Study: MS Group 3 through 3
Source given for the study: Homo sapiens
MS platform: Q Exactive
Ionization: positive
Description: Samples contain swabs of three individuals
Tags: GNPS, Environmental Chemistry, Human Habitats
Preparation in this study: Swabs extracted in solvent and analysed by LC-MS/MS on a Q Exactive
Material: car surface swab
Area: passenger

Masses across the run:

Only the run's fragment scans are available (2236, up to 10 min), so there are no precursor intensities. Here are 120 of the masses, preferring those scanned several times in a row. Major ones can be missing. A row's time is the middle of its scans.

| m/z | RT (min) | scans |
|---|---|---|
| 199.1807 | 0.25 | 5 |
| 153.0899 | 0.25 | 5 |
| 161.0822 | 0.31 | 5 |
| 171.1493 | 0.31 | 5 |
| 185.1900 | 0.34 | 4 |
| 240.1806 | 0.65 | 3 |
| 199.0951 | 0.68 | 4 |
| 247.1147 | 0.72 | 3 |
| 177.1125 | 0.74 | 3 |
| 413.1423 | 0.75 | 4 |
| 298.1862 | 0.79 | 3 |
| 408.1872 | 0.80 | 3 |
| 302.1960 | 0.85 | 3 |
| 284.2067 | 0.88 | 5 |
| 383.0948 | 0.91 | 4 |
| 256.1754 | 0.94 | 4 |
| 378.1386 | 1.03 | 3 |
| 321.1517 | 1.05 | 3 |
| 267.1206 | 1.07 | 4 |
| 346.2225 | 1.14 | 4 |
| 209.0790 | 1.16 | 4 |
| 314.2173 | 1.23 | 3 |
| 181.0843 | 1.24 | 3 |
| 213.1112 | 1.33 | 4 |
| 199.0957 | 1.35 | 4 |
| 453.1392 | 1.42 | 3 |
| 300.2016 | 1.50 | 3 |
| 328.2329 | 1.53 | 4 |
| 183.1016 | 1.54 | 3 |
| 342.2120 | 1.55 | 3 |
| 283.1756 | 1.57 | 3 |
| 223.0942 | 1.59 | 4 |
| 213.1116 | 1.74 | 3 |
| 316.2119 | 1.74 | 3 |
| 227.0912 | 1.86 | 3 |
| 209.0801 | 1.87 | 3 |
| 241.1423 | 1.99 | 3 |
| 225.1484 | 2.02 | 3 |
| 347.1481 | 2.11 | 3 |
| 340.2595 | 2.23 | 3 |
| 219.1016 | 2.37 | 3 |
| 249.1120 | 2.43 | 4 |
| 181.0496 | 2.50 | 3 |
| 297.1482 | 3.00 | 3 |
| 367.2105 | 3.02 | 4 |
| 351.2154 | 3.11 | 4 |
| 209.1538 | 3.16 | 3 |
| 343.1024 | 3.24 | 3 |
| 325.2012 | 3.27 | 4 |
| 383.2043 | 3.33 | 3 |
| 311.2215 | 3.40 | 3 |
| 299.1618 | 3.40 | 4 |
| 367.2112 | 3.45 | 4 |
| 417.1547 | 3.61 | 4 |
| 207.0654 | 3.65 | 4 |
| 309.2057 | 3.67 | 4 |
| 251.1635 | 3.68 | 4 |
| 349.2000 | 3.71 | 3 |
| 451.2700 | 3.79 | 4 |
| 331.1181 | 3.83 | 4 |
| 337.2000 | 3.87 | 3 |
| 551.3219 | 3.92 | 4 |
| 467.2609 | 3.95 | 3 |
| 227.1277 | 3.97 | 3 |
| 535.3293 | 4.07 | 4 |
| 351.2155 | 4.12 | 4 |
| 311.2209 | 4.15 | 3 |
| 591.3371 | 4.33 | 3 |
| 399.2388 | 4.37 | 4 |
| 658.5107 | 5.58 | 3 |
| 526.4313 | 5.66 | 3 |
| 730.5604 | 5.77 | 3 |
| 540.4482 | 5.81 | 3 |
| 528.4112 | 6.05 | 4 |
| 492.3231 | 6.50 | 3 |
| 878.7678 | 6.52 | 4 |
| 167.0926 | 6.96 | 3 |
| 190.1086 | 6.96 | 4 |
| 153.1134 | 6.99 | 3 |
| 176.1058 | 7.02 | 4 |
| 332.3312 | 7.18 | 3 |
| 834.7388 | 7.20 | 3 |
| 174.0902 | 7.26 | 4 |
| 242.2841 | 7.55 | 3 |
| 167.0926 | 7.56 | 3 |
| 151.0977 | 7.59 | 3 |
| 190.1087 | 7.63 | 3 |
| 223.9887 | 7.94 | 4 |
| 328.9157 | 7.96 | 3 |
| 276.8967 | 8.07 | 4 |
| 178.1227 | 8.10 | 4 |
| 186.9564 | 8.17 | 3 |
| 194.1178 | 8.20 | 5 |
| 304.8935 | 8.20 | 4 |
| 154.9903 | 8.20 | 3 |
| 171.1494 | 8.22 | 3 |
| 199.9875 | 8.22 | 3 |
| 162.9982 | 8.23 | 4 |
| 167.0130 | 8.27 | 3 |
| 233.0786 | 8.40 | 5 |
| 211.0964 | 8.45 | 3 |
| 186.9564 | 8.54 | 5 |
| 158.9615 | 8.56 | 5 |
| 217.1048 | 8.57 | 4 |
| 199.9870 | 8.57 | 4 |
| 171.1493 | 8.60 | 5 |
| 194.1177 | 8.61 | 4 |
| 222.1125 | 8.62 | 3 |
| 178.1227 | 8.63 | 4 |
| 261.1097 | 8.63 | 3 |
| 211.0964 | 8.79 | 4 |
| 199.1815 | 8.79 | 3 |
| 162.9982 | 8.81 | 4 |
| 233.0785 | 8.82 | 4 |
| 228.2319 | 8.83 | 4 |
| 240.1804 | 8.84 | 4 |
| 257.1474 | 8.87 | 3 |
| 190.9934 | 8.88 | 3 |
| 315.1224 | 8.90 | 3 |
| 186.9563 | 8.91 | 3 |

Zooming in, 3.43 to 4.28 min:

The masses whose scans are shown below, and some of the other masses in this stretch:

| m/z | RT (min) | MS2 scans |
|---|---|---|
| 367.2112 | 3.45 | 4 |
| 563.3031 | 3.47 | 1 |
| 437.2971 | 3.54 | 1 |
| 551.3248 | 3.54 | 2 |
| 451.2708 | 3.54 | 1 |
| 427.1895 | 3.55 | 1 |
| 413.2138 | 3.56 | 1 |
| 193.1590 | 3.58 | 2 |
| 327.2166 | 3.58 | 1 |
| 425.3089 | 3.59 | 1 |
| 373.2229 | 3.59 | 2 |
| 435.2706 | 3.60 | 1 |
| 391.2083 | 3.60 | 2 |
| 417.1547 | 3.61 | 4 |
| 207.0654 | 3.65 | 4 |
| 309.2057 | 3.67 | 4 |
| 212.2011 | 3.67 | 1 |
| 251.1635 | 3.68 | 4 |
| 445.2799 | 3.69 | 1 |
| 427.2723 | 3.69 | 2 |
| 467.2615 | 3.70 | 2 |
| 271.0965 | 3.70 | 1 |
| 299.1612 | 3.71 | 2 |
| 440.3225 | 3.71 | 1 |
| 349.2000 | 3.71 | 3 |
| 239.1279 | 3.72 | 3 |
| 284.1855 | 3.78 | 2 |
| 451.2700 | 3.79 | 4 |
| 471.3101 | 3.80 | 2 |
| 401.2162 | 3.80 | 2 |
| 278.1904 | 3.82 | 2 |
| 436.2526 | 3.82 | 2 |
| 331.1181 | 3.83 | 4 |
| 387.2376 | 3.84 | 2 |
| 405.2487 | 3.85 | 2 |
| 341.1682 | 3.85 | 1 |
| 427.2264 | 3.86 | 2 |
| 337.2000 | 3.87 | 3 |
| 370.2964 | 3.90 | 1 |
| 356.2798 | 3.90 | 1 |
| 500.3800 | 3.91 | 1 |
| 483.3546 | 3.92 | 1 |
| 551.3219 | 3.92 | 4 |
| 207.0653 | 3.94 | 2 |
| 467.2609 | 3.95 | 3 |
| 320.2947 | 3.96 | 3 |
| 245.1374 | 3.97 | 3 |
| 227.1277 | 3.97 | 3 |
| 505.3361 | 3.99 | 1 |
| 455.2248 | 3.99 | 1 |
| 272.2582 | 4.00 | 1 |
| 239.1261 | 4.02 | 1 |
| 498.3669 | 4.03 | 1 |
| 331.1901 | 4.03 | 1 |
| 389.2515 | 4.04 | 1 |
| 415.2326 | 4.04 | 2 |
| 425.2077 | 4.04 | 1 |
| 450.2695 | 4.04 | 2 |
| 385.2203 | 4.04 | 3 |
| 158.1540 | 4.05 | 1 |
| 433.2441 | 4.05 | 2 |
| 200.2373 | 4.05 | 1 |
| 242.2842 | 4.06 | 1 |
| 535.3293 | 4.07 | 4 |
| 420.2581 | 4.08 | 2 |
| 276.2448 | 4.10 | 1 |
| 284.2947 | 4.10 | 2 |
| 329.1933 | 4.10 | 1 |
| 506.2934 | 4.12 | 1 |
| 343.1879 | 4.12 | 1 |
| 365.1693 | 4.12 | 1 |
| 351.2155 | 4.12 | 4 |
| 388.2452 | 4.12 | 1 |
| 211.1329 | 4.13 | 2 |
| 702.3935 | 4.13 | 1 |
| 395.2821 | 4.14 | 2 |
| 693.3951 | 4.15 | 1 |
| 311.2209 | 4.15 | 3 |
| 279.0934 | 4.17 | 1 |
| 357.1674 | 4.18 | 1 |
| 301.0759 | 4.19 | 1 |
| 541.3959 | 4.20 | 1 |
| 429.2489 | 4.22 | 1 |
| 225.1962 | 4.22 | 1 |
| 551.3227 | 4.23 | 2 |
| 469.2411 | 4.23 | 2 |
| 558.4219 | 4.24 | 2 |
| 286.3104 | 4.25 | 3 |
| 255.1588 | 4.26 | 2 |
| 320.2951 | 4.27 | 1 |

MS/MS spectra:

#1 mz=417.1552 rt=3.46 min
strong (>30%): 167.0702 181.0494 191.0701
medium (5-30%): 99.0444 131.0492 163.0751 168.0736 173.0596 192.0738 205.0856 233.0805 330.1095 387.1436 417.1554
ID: The ion is C22H25O8+. Confidence 0.96.
Fragment ions: 99.0444 C5H7O2+ | 131.0492 C9H7O+ | 163.0751 C10H11O2+ | 167.0702 C9H11O3+ | 173.0596 C11H9O2+ | 181.0494 C9H9O4+ | 191.0701 C11H11O3+ | 205.0856 C12H13O3+ | 233.0805 C13H13O4+ loss of C9H12O4 | 330.1095 C18H18O6+• | 387.1436 C21H23O7+ loss of CH2O | 417.1554 C22H25O8+ (precursor)

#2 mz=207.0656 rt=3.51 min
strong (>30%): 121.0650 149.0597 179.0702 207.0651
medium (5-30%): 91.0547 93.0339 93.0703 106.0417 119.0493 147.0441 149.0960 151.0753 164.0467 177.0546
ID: The ion is C11H11O4+. Confidence 1.00.
Fragment ions: 91.0547 C7H7+ loss of C4H4O4 | 93.0339 C6H5O+ loss of C5H6O3 | 93.0703 C7H9+ loss of C4H2O4 | 106.0417 C7H6O+• | 119.0493 C8H7O+ loss of C3H4O3 | 121.0650 C8H9O+ loss of C3H2O3 | 147.0441 C9H7O2+ loss of C2H4O2 | 149.0597 C9H9O2+ loss of C2H2O2 | 151.0753 C9H11O2+ loss of C2O2 | 164.0467 C9H8O3+• | 177.0546 C10H9O3+ loss of CH2O | 179.0702 C10H11O3+ loss of CO | 207.0651 C11H11O4+ (precursor)
Structure candidates, most likely first: 4-(hydroxymethyl)-5,7-dimethoxy-3H-2-benzofuran-1-one, COc1cc(OC)c2c(c1CO)COC2=O as [M+H-H2O]+ (0.07) | 5,7-dimethoxy-1-benzofuran-2-carbaldehyde, COc1cc(OC)c2oc(C=O)cc2c1 as [M+H]+ (0.04) | something else (0.89)

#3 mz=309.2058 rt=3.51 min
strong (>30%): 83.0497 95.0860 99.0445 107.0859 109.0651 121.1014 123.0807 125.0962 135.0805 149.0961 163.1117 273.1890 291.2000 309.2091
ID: The ion is C18H29O4+. Confidence 1.00.
Fragment ions: 83.0497 C5H7O+ | 95.0860 C7H11+ | 99.0445 C5H7O2+ | 107.0859 C8H11+ | 109.0651 C7H9O+ | 121.1014 C9H13+ loss of C9H16O4 | 123.0807 C8H11O+ loss of C10H18O3 | 125.0962 C8H13O+ loss of C10H16O3 | 135.0805 C9H11O+ loss of C9H18O3 | 149.0961 C10H13O+ loss of C8H16O3 | 163.1117 C11H15O+ loss of C7H14O3 | 309.2091 C18H29O4+ (precursor)

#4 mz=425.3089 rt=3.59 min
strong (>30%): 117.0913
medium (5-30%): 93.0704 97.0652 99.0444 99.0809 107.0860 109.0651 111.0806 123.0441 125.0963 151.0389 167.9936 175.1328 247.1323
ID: Likely PPG (7), CC(O)COC(C)COC(C)COC(C)COC(C)COC(C)COC(C)CO or a close isomer (C21H44O8, [M+H]+). Confidence 0.76. Likely class: Organooxygen compounds.
Fragment ions: 93.0704 C7H9+ | 97.0652 C6H9O+ | 99.0444 C5H7O2+ | 99.0809 C6H11O+ | 107.0860 C8H11+ | 109.0651 C7H9O+ | 111.0806 C7H11O+ | 117.0913 C6H13O2+ | 123.0441 C7H7O2+ | 125.0963 C8H13O+ | 151.0389 C8H7O3+ | 175.1328 C9H19O3+
Structure candidates for C21H44O8 [M+H]+, most likely first: PPG (7), CC(O)COC(C)COC(C)COC(C)COC(C)COC(C)COC(C)CO (0.33) | OCCCOCCCOCCCOCCCOCCCOCCCOCCCO (0.05) | CC(O)COCC(C)OCC(C)OCC(C)OCC(C)OCC(C)OCC(C)O (0.04) | something else (0.58)

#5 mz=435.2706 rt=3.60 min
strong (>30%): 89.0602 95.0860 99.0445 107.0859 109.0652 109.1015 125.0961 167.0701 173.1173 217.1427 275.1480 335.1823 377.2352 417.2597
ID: Losses from the precursor: H2O to 417.2597. Formula candidates: C20H39N2O8+ 0.58. The first would be C20H38N2O8 as [M+H]+. Assuming C20H39N2O8+: assigned ions: 417.2597 C20H37N2O7+, 335.1823 C14H27N2O7+, 275.1480 C13H23O6+, 217.1427 C11H21O4+, 173.1173 C9H17O3+, 167.0701 C9H11O3+, 125.0961 C8H13O+, 109.1015 C8H13+, 109.0652 C7H9O+, 107.0859 C8H11+, 99.0445 C5H7O2+, 95.0860 C7H11+, 89.0602 C4H9O2+.

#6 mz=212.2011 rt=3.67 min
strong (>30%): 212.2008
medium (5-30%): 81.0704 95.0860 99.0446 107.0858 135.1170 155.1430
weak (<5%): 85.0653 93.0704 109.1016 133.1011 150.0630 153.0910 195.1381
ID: Likely formula C13H25NO ([M+H]+, ion C13H26NO+). Confidence 0.75.
Fragment ions: 81.0704 C6H9+ loss of C7H17NO | 85.0653 C5H9O+ loss of C8H17N | 93.0704 C7H9+ | 95.0860 C7H11+ loss of C6H15NO | 107.0858 C8H11+ | 109.1016 C8H13+ loss of C5H13NO | 135.1170 C10H15+ | 155.1430 C10H19O+ loss of C3H7N | 212.2008 C13H26NO+ (precursor)

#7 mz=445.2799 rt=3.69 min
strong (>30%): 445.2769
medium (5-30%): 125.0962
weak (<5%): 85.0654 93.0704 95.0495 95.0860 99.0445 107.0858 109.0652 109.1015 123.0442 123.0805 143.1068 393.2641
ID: Formula candidates: C23H41O8+ 0.81. The first would be C23H40O8 as [M+H]+. Assuming C23H41O8+: fragment formulas: 143.1068 C8H15O2+, 125.0962 C8H13O+, 123.0805 C8H11O+, 123.0442 C7H7O2+, 109.1015 C8H13+, 109.0652 C7H9O+, 107.0858 C8H11+, 99.0445 C5H7O2+, 95.0860 C7H11+, 95.0495 C6H7O+, 93.0704 C7H9+, 85.0654 C5H9O+. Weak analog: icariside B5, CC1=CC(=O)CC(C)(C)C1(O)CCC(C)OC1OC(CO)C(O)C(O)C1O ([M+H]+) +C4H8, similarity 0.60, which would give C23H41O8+.

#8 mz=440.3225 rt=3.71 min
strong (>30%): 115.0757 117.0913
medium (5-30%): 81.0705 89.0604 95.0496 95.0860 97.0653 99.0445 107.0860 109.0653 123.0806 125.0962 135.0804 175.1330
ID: Likely formula C21H42O8 ([M+NH4]+, ion C21H46NO8+). Confidence 0.81.
Fragment ions: 81.0705 C6H9+ | 89.0604 C4H9O2+ | 95.0496 C6H7O+ | 95.0860 C7H11+ | 97.0653 C6H9O+ | 99.0445 C5H7O2+ | 107.0860 C8H11+ | 109.0653 C7H9O+ | 115.0757 C6H11O2+ | 117.0913 C6H13O2+ | 123.0806 C8H11O+ | 125.0962 C8H13O+ | 135.0804 C9H11O+ | 175.1330 C9H19O3+

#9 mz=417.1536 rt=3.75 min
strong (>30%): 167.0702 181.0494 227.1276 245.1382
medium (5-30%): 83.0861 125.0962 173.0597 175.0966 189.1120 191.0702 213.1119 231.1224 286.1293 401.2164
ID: Tentative composition C22H25O8+. Confidence 0.56.
Fragment ions: 83.0861 C6H11+ | 125.0962 C8H13O+ | 167.0702 C9H11O3+ | 173.0597 C11H9O2+ | 175.0966 C8H15O4+ | 181.0494 C9H9O4+ | 189.1120 C9H17O4+ | 191.0702 C11H11O3+ | 213.1119 C11H17O4+ | 227.1276 C12H19O4+ loss of C10H6O4 | 231.1224 C11H19O5+ loss of C11H6O3

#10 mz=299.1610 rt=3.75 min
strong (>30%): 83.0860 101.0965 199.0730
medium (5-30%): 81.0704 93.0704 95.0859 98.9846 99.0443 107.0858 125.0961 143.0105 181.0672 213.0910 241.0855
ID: Tentatively Bis(2-butoxyethyl) hydrogen phosphate, CCCCOCCOP(=O)(O)OCCOCCCC (C12H27O6P, [M+H]+). Confidence 0.57.
Fragment ions: 81.0704 C6H9+ | 83.0860 C6H11+ | 93.0704 C7H9+ | 95.0859 C7H11+ | 98.9846 H4O4P+ | 99.0443 C5H7O2+ | 101.0965 C6H13O+ loss of C6H15O5P | 107.0858 C8H11+ | 125.0961 C8H13O+ | 143.0105 C2H8O5P+ loss of C10H20O | 199.0730 C6H16O5P+ loss of C6H12O
Structure candidates for C12H27O6P [M+H]+, most likely first: Bis(2-butoxyethyl) hydrogen phosphate, CCCCOCCOP(=O)(O)OCCOCCCC (0.57) | something else (0.43)

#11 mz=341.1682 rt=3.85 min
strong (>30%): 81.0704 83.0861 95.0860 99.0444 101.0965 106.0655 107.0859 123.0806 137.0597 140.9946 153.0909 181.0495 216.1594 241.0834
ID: Low-mass fragments fit 123.0806 C8H11O+, 107.0859 C8H11+, 106.0655 C7H8N+, 101.0965 C6H13O+, 99.0444 C5H7O2+, 95.0860 C7H11+, 83.0861 C6H11+, 81.0704 C6H9+.

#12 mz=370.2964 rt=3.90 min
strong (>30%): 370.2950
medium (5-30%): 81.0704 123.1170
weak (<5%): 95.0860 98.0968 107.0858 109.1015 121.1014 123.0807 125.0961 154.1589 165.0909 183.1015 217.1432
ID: Tentative composition C21H40NO4+. Confidence 0.79.
Fragment ions: 81.0704 C6H9+ | 95.0860 C7H11+ | 98.0968 C6H12N+ | 107.0858 C8H11+ | 109.1015 C8H13+ | 121.1014 C9H13+ | 123.0807 C8H11O+ | 123.1170 C9H15+ | 125.0961 C8H13O+ | 154.1589 C10H20N+ | 165.0909 C10H13O2+ | 183.1015 C10H15O3+ loss of C11H25NO | 217.1432 C11H21O4+ loss of C10H19N | 370.2950 C21H40NO4+ (precursor)

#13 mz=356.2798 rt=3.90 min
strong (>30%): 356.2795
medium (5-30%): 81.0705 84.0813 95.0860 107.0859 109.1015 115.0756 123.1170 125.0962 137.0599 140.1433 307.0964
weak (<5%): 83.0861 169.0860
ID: Likely formula C20H37NO4 ([M+H]+, ion C20H38NO4+). Confidence 0.91. Likely class: Fatty Acyls. This scan alone may not settle the call.
Fragment ions: 81.0705 C6H9+ | 83.0861 C6H11+ | 84.0813 C5H10N+ | 95.0860 C7H11+ | 107.0859 C8H11+ | 109.1015 C8H13+ | 115.0756 C6H11O2+ | 123.1170 C9H15+ | 125.0962 C8H13O+ | 137.0599 C8H9O2+ | 140.1433 C9H18N+ | 169.0860 C9H13O3+ loss of C11H25NO | 356.2795 C20H38NO4+ (precursor)
Structure candidates for C20H37NO4 [M+H]+, most likely first: COC(=O)CCCCCCCCC(=O)OC1CC(C)(C)NC(C)(C)C1 (in silico) (0.18) | something else (0.82)

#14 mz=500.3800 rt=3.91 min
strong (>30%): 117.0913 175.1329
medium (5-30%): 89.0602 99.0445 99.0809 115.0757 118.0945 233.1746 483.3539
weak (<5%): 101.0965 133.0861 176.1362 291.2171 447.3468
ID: Likely PPG (8), CC(O)COC(C)COC(C)COC(C)COC(C)COC(C)COC(C)COC(C)CO (C24H50O9, [M+NH4]+). Confidence 0.75.
Fragment ions: 89.0602 C4H9O2+ (*COC(C)CO) | 99.0445 C5H7O2+ | 99.0809 C6H11O+ | 115.0757 C6H11O2+ | 117.0913 C6H13O2+ | 175.1329 C9H19O3+ | 233.1746 C12H25O4+ | 483.3539 C24H51O9+ loss of NH3
Structure candidates for C24H50O9 [M+NH4]+, most likely first: PPG (8), CC(O)COC(C)COC(C)COC(C)COC(C)COC(C)COC(C)COC(C)CO (0.75) | OCCCOCCCOCCCOCCCOCCCOCCCOCCCOCCCO (0.05) | CC(O)COC(C)COC(C)COC(C)COCC(C)OCC(C)OCC(C)OCC(C)O (0.04) | something else (0.16)

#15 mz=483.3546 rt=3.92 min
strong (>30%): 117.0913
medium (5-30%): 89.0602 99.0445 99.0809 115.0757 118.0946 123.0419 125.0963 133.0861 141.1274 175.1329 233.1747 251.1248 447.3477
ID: Comes out with scan 14, and together they fit one molecule, C24H50O9, as [M+NH4]+ there and [M+H]+ here. Without that clue: Low-mass fragments fit 141.1274 C9H17O+, 125.0963 C8H13O+, 117.0913 C6H13O2+, 115.0757 C6H11O2+, 99.0809 C6H11O+, 99.0445 C5H7O2+, 89.0602 C4H9O2+. Formula candidates: C24H51O9+ 0.10. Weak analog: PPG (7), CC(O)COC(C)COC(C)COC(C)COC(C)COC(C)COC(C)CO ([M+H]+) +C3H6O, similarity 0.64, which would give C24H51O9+.

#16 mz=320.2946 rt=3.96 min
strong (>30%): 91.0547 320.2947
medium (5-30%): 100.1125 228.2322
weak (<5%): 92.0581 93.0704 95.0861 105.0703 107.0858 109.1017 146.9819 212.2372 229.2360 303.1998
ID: Tentative composition C21H38NO+. Confidence 0.83.
Fragment ions: 91.0547 C7H7+ | 93.0704 C7H9+ | 95.0861 C7H11+ | 100.1125 C6H14N+ | 105.0703 C8H9+ | 107.0858 C8H11+ | 109.1017 C8H13+ | 212.2372 C14H30N+ loss of C7H8O | 228.2322 C14H30NO+ loss of C7H8 | 320.2947 C21H38NO+ (precursor)

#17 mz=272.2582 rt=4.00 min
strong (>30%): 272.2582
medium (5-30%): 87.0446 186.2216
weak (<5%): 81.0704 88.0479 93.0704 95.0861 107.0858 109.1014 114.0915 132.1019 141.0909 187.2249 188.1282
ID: Likely 3-carboxypropyl-decyl-dimethylazanium, CCCCCCCCCC[N+](C)(C)CCCC(=O)O or a close isomer (C16H34NO2, [M]+). Confidence 0.76.
Fragment ions: 87.0446 C4H7O2+ loss of C12H27N | 95.0861 C7H11+ | 107.0858 C8H11+ | 114.0915 C6H12NO+ loss of C10H22O | 132.1019 C6H14NO2+ loss of C10H20 | 186.2216 C12H28N+ loss of C4H6O2 | 272.2582 C16H34NO2+ (precursor)

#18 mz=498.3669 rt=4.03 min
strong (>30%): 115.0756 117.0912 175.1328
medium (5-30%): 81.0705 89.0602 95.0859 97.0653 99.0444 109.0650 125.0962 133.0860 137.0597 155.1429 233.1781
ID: Low-mass fragments fit 125.0962 C8H13O+, 117.0912 C6H13O2+, 115.0756 C6H11O2+, 109.0650 C7H9O+, 99.0444 C5H7O2+, 97.0653 C6H9O+, 95.0859 C7H11+, 89.0602 C4H9O2+, 81.0705 C6H9+. Often a marker: 89.0602 (polyethylene glycol unit); isomers are possible.

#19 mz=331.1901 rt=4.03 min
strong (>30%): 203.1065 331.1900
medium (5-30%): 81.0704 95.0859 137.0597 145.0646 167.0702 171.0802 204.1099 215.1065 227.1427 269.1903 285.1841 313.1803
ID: Tentatively 15-Hydroxy-7-oxodehydroabietic acid, CC(C)(O)c1ccc2c(c1)C(=O)CC1C(C)(C(=O)O)CCCC21C (C20H26O4, [M+H]+). Confidence 0.53.
Fragment ions: 81.0704 C6H9+ | 95.0859 C7H11+ | 137.0597 C8H9O2+ loss of C12H18O2 | 145.0646 C10H9O+ loss of C10H18O3 | 167.0702 C9H11O3+ loss of C11H16O | 171.0802 C12H11O+ loss of C8H16O3 | 203.1065 C13H15O2+ loss of C7H12O2 | 215.1065 C14H15O2+ loss of C6H12O2 | 227.1427 C16H19O+ loss of C4H8O3 | 269.1903 C19H25O+ loss of CH2O3 | 285.1841 C19H25O2+ loss of CH2O2 | 313.1803 C20H25O3+ loss of H2O | 331.1900 C20H27O4+ (precursor)
Structure candidates for C20H26O4 [M+H]+, most likely first: 15-Hydroxy-7-oxodehydroabietic acid, CC(C)(O)c1ccc2c(c1)C(=O)CC1C(C)(C(=O)O)CCCC21C (0.53) | something else (0.47)

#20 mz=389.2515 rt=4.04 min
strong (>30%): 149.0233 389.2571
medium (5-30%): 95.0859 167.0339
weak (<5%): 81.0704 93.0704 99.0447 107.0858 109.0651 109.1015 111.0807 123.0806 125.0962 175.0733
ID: Low-mass fragments fit 125.0962 C8H13O+, 109.0651 C7H9O+, 107.0858 C8H11+, 95.0859 C7H11+, 81.0704 C6H9+.

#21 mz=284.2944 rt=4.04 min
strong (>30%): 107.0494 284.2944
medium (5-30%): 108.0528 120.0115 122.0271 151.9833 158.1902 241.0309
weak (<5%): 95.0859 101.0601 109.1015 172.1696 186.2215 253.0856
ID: Low-mass fragments fit 158.1902 C10H24N+.

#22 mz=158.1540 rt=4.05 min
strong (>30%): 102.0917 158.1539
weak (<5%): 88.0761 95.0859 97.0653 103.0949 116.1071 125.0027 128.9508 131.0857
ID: Likely formula C9H19NO ([M+H]+, ion C9H20NO+). This scan alone may not settle the call. Confidence 0.92.
Fragment ions: 102.0917 C5H12NO+ loss of C4H8 | 158.1539 C9H20NO+ (precursor)
Structure candidates for C9H19NO [M+H]+, most likely first: N-(2-methylpropyl)pentanamide, CCCCC(=O)NCC(C)C (0.05) | N,N-dibutylformamide, CCCCN(C=O)CCCC (0.03) | 3-methyl-N-(2-methylpropyl)butanamide, CC(C)CNC(=O)CC(C)C (0.03) | something else (0.89)

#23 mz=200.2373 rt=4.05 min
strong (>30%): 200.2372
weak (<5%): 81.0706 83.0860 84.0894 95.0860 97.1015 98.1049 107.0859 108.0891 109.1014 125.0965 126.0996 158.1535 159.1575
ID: Tentative composition C13H30N+. The call may need more than this one scan.

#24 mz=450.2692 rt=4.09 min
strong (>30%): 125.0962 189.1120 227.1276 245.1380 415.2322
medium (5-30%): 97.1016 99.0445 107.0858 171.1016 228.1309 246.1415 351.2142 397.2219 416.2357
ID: Tentative composition C21H40NO9+.
Fragment ions: 97.1016 C7H13+ | 99.0445 C5H7O2+ | 107.0858 C8H11+ | 125.0962 C8H13O+ | 171.1016 C9H15O3+ | 189.1120 C9H17O4+ | 227.1276 C12H19O4+ | 245.1380 C12H21O5+ | 397.2219 C21H33O7+ loss of 2 H2O + NH3 | 415.2322 C21H35O8+ loss of H2O + NH3

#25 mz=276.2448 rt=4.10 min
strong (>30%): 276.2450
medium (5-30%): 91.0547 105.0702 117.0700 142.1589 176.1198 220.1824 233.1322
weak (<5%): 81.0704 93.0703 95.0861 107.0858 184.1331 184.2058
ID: Losses from the precursor: C4H8 to 220.1824. Low-mass fragments fit 142.1589 C9H20N+, 117.0700 C9H9+, 107.0858 C8H11+, 105.0702 C8H9+, 95.0861 C7H11+, 93.0703 C7H9+, 91.0547 C7H7+, 81.0704 C6H9+. Often a marker: 91.0547 (benzyl or tropylium); isomers are possible.

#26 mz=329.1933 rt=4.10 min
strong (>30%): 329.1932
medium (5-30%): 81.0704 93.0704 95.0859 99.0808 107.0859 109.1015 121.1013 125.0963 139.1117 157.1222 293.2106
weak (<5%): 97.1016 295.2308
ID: Tentative composition C13H25N6O4+. The call may need more than this one scan. Confidence 0.69.
Fragment ions: 81.0704 C6H9+ | 93.0704 C7H9+ | 95.0859 C7H11+ | 97.1016 C7H13+ | 99.0808 C6H11O+ | 107.0859 C8H11+ | 109.1015 C8H13+ | 121.1013 C9H13+ | 125.0963 C8H13O+ | 139.1117 C9H15O+ loss of C4H10N6O3 | 157.1222 C9H17O2+ loss of C4H8N6O2 | 329.1932 C13H25N6O4+ (precursor)
Structure candidates for C13H24N6O4 [M+H]+, most likely first: H-Gly-Pro-Arg-OH, NCC(=O)N1CCCC1C(=O)NC(CCCN=C(N)N)C(=O)O (0.15) | something else (0.85)

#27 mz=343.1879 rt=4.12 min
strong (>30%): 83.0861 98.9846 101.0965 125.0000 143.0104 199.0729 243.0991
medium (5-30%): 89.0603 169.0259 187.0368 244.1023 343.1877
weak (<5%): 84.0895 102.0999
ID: Tentatively bis(2-butoxyethyl) 2-hydroxyethyl phosphate, CCCCOCCOP(=O)(OCCO)OCCOCCCC (C14H31O7P, [M+H]+). Confidence 0.63. Likely class: Organic phosphoric acids and derivatives.
Fragment ions: 83.0861 C6H11+ | 89.0603 C4H9O2+ | 98.9846 H4O4P+ | 101.0965 C6H13O+ | 125.0000 C2H6O4P+ | 143.0104 C2H8O5P+ | 169.0259 C4H10O5P+ loss of C10H22O2 | 187.0368 C4H12O6P+ loss of C10H20O | 199.0729 C6H16O5P+ loss of C8H16O2 | 243.0991 C8H20O6P+ loss of C6H12O | 343.1877 C14H32O7P+ (precursor)
Structure candidates for C14H31O7P [M+H]+, most likely first: bis(2-butoxyethyl) 2-hydroxyethyl phosphate, CCCCOCCOP(=O)(OCCO)OCCOCCCC (0.63) | CCCCOCCOCCOP(=O)(O)OCCOCCCC (in silico) (0.05) | something else (0.32)

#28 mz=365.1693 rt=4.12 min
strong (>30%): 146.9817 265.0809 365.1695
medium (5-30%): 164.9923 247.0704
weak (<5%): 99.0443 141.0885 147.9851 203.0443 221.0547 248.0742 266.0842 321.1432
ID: Appears at about the same time as scan 27, and the two masses fit one molecule, C14H31O7P, as [M+H]+ there and [M+Na]+ here. Likely bis(2-butoxyethyl) 2-hydroxyethyl phosphate, CCCCOCCOP(=O)(OCCO)OCCOCCCC (C14H31O7P, [M+Na]+). Confidence 0.74.
Fragment ions: 141.0885 C6H14NaO2+ | 146.9817 C2H5NaO4P+ | 164.9923 C2H7NaO5P+ | 203.0443 C6H13NaO4P+ loss of C8H18O3 | 221.0547 C6H15NaO5P+ loss of C8H16O2 | 247.0704 C8H17NaO5P+ loss of C6H14O2 | 265.0809 C8H19NaO6P+ loss of C6H12O | 321.1432 C12H27NaO6P+ loss of C2H4O | 365.1695 C14H31NaO7P+ (precursor)
Structure candidates for C14H31O7P [M+Na]+, most likely first: bis(2-butoxyethyl) 2-hydroxyethyl phosphate, CCCCOCCOP(=O)(OCCO)OCCOCCCC (0.74) | something else (0.26)

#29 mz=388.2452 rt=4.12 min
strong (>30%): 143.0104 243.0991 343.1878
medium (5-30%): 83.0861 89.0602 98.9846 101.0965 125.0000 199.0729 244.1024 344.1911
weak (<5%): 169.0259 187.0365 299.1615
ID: Likely formula C16H35O7P ([M+NH4]+, ion C16H39NO7P+). Confidence 0.84.
Fragment ions: 83.0861 C6H11+ | 89.0602 C4H9O2+ | 98.9846 H4O4P+ | 101.0965 C6H13O+ | 125.0000 C2H6O4P+ | 143.0104 C2H8O5P+ | 187.0365 C4H12O6P+ | 199.0729 C6H16O5P+ loss of C10H23NO2 | 243.0991 C8H20O6P+ loss of C8H19NO | 299.1615 C12H28O6P+ loss of C4H11NO | 343.1878 C14H32O7P+ loss of C2H7N
Structure candidates for C16H35O7P [M+NH4]+, most likely first: CCCCOCCOP(=O)(OCCOCC)OCCOCCCC (in silico) (0.10) | something else (0.90)

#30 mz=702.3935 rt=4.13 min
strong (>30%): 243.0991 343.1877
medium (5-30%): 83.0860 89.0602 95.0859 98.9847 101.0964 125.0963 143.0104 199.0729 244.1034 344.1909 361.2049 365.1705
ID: Appears at about the same time as scan 27, and together they fit one molecule, C14H31O7P, as [M+H]+ there and [2M+NH4]+ here. Tentatively bis(2-butoxyethyl) 2-hydroxyethyl phosphate, CCCCOCCOP(=O)(OCCO)OCCOCCCC (C14H31O7P, [2M+NH4]+). Another ion of the same compound would help confirm this. Confidence 0.54.
Fragment ions: 83.0860 C6H11+ | 89.0602 C4H9O2+ | 95.0859 C7H11+ | 98.9847 H4O4P+ | 101.0964 C6H13O+ | 125.0963 C8H13O+ | 143.0104 C2H8O5P+ | 199.0729 C6H16O5P+ | 243.0991 C8H20O6P+ | 343.1877 C14H32O7P+ | 361.2049 C18H35O3P2+

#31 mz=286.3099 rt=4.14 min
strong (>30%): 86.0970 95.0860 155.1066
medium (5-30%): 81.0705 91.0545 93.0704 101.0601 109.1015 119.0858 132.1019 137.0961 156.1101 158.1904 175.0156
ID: Low-mass fragments fit 158.1904 C10H24N+, 86.0970 C5H12N+, 81.0705 C6H9+. Often a marker: 86.0970 (leucine or isoleucine immonium); isomers are possible.

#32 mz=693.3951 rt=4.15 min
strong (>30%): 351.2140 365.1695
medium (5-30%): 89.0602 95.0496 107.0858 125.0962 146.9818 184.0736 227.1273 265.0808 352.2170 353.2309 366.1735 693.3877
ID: Low-mass fragments fit 125.0962 C8H13O+, 107.0858 C8H11+, 95.0496 C6H7O+, 89.0602 C4H9O2+.

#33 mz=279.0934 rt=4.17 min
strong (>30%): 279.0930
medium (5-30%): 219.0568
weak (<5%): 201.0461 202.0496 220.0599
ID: Tentative composition C18H16OP+.

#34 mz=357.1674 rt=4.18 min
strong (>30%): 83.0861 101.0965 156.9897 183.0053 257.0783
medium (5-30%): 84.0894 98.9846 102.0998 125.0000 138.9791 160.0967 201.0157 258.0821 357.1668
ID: Likely formula C14H29O8P ([M+H]+, ion C14H30O8P+). Confidence 0.82.
Fragment ions: 83.0861 C6H11+ | 98.9846 H4O4P+ | 101.0965 C6H13O+ | 125.0000 C2H6O4P+ | 138.9791 C2H4O5P+ | 156.9897 C2H6O6P+ | 183.0053 C4H8O6P+ loss of C10H22O2 | 201.0157 C4H10O7P+ loss of C10H20O | 257.0783 C8H18O7P+ loss of C6H12O | 357.1668 C14H30O8P+ (precursor)

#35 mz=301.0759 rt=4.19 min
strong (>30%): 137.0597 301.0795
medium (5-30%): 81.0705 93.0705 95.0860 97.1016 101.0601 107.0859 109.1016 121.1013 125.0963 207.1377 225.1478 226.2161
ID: Low-mass fragments fit 125.0963 C8H13O+, 121.1013 C9H13+, 109.1016 C8H13+, 107.0859 C8H11+, 101.0601 C5H9O2+, 97.1016 C7H13+, 95.0860 C7H11+, 93.0705 C7H9+, 81.0705 C6H9+.

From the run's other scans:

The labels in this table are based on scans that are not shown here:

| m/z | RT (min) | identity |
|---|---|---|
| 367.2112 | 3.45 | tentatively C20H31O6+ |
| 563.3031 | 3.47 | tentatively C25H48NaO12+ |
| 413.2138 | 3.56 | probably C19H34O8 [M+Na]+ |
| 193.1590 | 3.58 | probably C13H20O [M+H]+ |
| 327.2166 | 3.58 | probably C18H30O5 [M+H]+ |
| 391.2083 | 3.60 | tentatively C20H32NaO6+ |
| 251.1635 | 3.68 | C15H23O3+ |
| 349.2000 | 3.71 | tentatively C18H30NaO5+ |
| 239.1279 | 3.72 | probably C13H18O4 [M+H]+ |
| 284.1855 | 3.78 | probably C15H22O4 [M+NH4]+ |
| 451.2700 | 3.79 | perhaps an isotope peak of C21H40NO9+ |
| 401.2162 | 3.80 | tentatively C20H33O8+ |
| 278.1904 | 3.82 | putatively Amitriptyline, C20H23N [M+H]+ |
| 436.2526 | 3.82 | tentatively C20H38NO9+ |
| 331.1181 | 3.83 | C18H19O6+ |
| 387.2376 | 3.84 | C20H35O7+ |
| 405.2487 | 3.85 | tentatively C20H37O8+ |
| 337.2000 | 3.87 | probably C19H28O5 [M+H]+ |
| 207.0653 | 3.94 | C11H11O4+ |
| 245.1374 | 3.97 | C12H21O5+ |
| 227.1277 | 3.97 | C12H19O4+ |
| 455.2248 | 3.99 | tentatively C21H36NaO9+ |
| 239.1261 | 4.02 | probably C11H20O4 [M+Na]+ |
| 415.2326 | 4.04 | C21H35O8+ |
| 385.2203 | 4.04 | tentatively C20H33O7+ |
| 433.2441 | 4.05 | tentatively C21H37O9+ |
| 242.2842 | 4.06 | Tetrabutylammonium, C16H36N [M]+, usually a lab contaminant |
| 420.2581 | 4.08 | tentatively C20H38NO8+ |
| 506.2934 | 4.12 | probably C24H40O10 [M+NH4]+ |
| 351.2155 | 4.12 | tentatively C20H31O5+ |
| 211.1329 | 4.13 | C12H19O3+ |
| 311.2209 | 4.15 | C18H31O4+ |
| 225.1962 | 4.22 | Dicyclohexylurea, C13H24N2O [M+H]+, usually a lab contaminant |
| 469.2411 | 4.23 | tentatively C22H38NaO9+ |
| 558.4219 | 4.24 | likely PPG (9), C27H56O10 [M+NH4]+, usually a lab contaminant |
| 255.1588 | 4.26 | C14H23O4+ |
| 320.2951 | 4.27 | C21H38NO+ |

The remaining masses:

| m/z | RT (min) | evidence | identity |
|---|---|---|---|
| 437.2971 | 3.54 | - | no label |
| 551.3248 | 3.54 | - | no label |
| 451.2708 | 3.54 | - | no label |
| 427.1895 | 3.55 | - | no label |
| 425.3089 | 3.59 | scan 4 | likely PPG (7) or an isomer, C21H44O8 [M+H]+, usually a lab contaminant |
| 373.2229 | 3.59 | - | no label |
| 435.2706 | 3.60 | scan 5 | no label |
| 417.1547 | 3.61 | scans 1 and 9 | C22H25O8+ |
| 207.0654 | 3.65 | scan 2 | C11H11O4+ |
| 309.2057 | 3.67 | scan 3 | C18H29O4+ |
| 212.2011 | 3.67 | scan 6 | probably C13H25NO [M+H]+ |
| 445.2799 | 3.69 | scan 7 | no label |
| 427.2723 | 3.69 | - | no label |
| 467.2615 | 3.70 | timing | probably [M+2Na-H]+ of the molecule that gives 440.3225 (C21H42O8) |
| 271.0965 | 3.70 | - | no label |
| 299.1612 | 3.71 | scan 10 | tentatively Bis(2-butoxyethyl) hydrogen phosphate, C12H27O6P [M+H]+, usually a lab contaminant |
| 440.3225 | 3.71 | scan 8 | probably C21H42O8 [M+NH4]+ |
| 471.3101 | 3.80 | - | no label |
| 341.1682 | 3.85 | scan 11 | no label |
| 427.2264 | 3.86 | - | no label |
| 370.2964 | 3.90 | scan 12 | tentatively C21H40NO4+ |
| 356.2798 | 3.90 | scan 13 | probably C20H37NO4 [M+H]+ |
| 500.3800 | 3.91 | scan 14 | likely PPG (8), C24H50O9 [M+NH4]+, usually a lab contaminant |
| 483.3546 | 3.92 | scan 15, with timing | probably [M+H]+ of the molecule that gives 500.3800 (likely PPG (8)), usually a lab contaminant |
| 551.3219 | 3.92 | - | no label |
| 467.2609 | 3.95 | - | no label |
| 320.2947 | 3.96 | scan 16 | tentatively C21H38NO+ |
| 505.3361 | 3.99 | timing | probably [M+Na]+ of the molecule that gives 500.3800 (likely PPG (8)), usually a lab contaminant |
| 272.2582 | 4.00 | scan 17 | likely 3-carboxypropyl-decyl-dimethylazanium or an isomer, C16H34NO2 [M]+, usually a lab contaminant |
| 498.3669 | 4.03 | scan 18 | no label |
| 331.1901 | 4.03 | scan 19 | tentatively 15-Hydroxy-7-oxodehydroabietic acid, C20H26O4 [M+H]+ |
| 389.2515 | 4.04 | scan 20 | no label |
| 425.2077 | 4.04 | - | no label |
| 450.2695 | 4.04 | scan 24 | tentatively C21H40NO9+ |
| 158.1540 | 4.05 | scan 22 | probably C9H19NO [M+H]+ |
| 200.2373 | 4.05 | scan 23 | tentatively C13H30N+ |
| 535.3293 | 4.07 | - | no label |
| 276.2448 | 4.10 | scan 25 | no label |
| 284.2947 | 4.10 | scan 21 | no label |
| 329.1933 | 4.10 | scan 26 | tentatively C13H25N6O4+ |
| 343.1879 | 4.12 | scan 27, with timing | probably [M+H]+ of the molecule that gives 365.1693 (likely bis(2-butoxyethyl) 2-hydroxyethyl phosphate), usually a lab contaminant |
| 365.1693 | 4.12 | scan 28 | likely bis(2-butoxyethyl) 2-hydroxyethyl phosphate, C14H31O7P [M+Na]+, usually a lab contaminant |
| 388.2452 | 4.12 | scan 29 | probably C16H35O7P [M+NH4]+ |
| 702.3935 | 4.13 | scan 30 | tentatively bis(2-butoxyethyl) 2-hydroxyethyl phosphate, C14H31O7P [2M+NH4]+, usually a lab contaminant |
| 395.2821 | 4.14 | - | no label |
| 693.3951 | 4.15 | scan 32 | no label |
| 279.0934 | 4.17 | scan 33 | tentatively C18H16OP+ |
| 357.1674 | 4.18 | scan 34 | probably C14H29O8P [M+H]+ |
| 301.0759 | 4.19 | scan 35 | no label |
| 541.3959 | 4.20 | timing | probably [M+H]+ of the molecule that gives 558.4219 (likely PPG (9)), usually a lab contaminant |
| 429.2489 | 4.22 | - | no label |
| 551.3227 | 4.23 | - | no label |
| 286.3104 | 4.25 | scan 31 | no label |

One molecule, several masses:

- At 3.71 min, 2 masses probably come from one molecule, C21H42O8: 440.3225 [M+NH4]+ and 467.2615 [M+2Na-H]+.
- At 3.91 min, 3 masses probably come from one molecule, likely PPG (8) (C24H50O9), usually a lab contaminant: 500.3800 [M+NH4]+, 483.3546 [M+H]+ and 505.3361 [M+Na]+.
- At 4.12 min, 2 masses probably come from one molecule, likely bis(2-butoxyethyl) 2-hydroxyethyl phosphate (C14H31O7P), usually a lab contaminant: 365.1693 [M+Na]+ and 343.1879 [M+H]+.
- At 4.24 min, 2 masses probably come from one molecule, likely PPG (9) (C27H56O10), usually a lab contaminant: 558.4219 [M+NH4]+ and 541.3959 [M+H]+.